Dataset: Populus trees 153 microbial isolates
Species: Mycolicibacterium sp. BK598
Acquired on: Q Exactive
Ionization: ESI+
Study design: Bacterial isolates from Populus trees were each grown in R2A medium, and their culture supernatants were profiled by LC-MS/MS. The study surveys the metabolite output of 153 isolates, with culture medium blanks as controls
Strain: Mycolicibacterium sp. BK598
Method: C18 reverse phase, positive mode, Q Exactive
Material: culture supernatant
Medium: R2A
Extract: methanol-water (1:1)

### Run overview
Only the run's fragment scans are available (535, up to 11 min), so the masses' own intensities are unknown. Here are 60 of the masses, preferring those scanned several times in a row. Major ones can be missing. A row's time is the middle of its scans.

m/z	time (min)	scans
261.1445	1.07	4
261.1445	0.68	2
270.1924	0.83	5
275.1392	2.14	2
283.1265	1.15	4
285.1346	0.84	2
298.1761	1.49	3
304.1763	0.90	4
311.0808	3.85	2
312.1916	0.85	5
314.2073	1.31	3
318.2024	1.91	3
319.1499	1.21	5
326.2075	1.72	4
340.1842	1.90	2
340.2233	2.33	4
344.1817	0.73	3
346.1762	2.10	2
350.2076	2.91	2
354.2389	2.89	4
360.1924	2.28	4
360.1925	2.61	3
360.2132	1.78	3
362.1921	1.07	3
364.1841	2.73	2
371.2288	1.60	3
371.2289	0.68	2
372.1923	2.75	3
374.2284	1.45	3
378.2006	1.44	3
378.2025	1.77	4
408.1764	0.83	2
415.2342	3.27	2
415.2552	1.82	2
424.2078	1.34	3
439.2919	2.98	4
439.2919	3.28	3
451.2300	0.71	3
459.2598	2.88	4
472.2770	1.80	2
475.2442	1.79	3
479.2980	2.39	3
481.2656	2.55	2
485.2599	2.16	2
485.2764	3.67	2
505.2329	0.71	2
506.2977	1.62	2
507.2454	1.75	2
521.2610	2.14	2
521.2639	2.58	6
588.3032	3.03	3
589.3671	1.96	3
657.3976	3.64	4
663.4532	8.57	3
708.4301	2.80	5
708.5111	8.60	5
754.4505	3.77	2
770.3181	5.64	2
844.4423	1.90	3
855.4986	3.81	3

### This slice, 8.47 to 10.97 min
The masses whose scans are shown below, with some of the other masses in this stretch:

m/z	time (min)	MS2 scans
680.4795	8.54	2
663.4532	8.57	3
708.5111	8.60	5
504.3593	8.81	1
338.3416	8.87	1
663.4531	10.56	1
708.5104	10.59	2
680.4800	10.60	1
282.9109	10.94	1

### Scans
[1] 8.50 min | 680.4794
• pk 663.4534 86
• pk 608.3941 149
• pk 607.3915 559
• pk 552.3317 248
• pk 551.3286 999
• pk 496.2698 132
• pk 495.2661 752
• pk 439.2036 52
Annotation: Likely Tris(2,4-di-tert-butylphenyl)phosphate, CC(C)(C)c1ccc(OP(=O)(Oc2ccc(C(C)(C)C)cc2C(C)(C)C)Oc2ccc(C(C)(C)C)cc2C(C)(C)C)c(C(C)(C)C)c1 (C42H63O4P, [M+NH4]+). (p = 0.79).
Structure candidates for C42H63O4P [M+NH4]+, most likely first:
Tris(2,4-di-tert-butylphenyl)phosphate, CC(C)(C)c1ccc(OP(=O)(Oc2ccc(C(C)(C)C)cc2C(C)(C)C)Oc2ccc(C(C)(C)C)cc2C(C)(C)C)c(C(C)(C)C)c1 (79%)
other (21%)
Peak assignments:
439.2036: C26H32O4P+
495.2661: C30H40O4P+ loss of C12H27N
551.3286: C34H48O4P+ loss of C8H19N
607.3915: C38H56O4P+ loss of C4H11N
663.4534: C42H64O4P+ loss of NH3

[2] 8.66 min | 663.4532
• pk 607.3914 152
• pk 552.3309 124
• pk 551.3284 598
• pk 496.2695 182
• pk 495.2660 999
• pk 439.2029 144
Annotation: Appears at about the same time as scan 1, and the two masses fit one molecule, C42H63O4P, as [M+NH4]+ there and [M+H]+ here. [M+H]+, C42H63O4P, CC(C)(C)c1ccc(OP(=O)(Oc2ccc(C(C)(C)C)cc2C(C)(C)C)Oc2ccc(C(C)(C)C)cc2C(C)(C)C)c(C(C)(C)C)c1, Tris(2,4-di-tert-butylphenyl)phosphate [level 2] A positional isomer or stereoisomer could give the same spectrum.
Peak assignments:
439.2029: C26H32O4P+
495.2660: C30H40O4P+ loss of C12H24
551.3284: C34H48O4P+ loss of C8H16
607.3914: C38H56O4P+ loss of C4H8

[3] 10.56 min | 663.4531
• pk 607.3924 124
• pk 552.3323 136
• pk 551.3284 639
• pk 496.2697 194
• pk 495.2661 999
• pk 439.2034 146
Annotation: Likely Tris(2,4-di-tert-butylphenyl)phosphate, CC(C)(C)c1ccc(OP(=O)(Oc2ccc(C(C)(C)C)cc2C(C)(C)C)Oc2ccc(C(C)(C)C)cc2C(C)(C)C)c(C(C)(C)C)c1 (C42H63O4P, [M+H]+). (p = 0.83). Likely class: Organic phosphoric acids and derivatives.
Structure candidates for C42H63O4P [M+H]+, most likely first:
Tris(2,4-di-tert-butylphenyl)phosphate, CC(C)(C)c1ccc(OP(=O)(Oc2ccc(C(C)(C)C)cc2C(C)(C)C)Oc2ccc(C(C)(C)C)cc2C(C)(C)C)c(C(C)(C)C)c1 (83%)
other (17%)
Peak assignments:
439.2034: C26H32O4P+
495.2661: C30H40O4P+ loss of C12H24
551.3284: C34H48O4P+ loss of C8H16
607.3924: C38H56O4P+ loss of C4H8

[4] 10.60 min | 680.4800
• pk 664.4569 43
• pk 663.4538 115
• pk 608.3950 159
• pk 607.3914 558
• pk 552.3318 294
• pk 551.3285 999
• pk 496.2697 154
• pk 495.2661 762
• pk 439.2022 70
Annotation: Comes out with scan 3, and together they fit one molecule, C42H63O4P, as [M+H]+ there and [M+NH4]+ here. Likely Tris(2,4-di-tert-butylphenyl)phosphate, CC(C)(C)c1ccc(OP(=O)(Oc2ccc(C(C)(C)C)cc2C(C)(C)C)Oc2ccc(C(C)(C)C)cc2C(C)(C)C)c(C(C)(C)C)c1 (C42H63O4P, [M+NH4]+). (p = 0.80). Likely class: Organic phosphoric acids and derivatives.
Structure candidates for C42H63O4P [M+NH4]+, most likely first:
Tris(2,4-di-tert-butylphenyl)phosphate, CC(C)(C)c1ccc(OP(=O)(Oc2ccc(C(C)(C)C)cc2C(C)(C)C)Oc2ccc(C(C)(C)C)cc2C(C)(C)C)c(C(C)(C)C)c1 (80%)
other (20%)
Peak assignments:
439.2022: C26H32O4P+
495.2661: C30H40O4P+ loss of C12H27N
551.3285: C34H48O4P+ loss of C8H19N
607.3914: C38H56O4P+ loss of C4H11N
663.4538: C42H64O4P+ loss of NH3

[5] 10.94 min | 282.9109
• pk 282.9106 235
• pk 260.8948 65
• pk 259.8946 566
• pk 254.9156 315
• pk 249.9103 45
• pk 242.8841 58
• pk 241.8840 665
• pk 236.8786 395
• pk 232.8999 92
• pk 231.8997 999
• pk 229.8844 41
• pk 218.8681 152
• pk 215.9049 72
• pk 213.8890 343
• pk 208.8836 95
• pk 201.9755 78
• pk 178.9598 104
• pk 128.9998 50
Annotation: Reads as inorganic or metal-containing ion. (p = 0.80)

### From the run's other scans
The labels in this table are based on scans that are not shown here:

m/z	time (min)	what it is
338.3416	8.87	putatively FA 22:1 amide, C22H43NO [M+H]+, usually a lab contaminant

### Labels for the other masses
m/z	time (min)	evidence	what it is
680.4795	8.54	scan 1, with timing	probably [M+NH4]+ of the molecule that gives 663.4532 (putatively Tris(2,4-di-tert-butylphenyl)phosphate), usually a lab contaminant
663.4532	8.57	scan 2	putatively Tris(2,4-di-tert-butylphenyl)phosphate, C42H63O4P [M+H]+, usually a lab contaminant
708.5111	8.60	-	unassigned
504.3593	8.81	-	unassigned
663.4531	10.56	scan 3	likely Tris(2,4-di-tert-butylphenyl)phosphate, C42H63O4P [M+H]+, usually a lab contaminant
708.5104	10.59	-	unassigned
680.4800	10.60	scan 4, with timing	probably [M+NH4]+ of the molecule that gives 663.4531 (likely Tris(2,4-di-tert-butylphenyl)phosphate), usually a lab contaminant
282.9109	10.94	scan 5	probably an inorganic or metal-containing ion

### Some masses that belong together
- At 8.57 min, 2 masses probably come from one molecule, putatively Tris(2,4-di-tert-butylphenyl)phosphate (C42H63O4P), usually a lab contaminant: 663.4532 [M+H]+ and 680.4795 [M+NH4]+.
- At 10.56 min, 2 masses probably come from one molecule, likely Tris(2,4-di-tert-butylphenyl)phosphate (C42H63O4P), usually a lab contaminant: 663.4531 [M+H]+ and 680.4800 [M+NH4]+.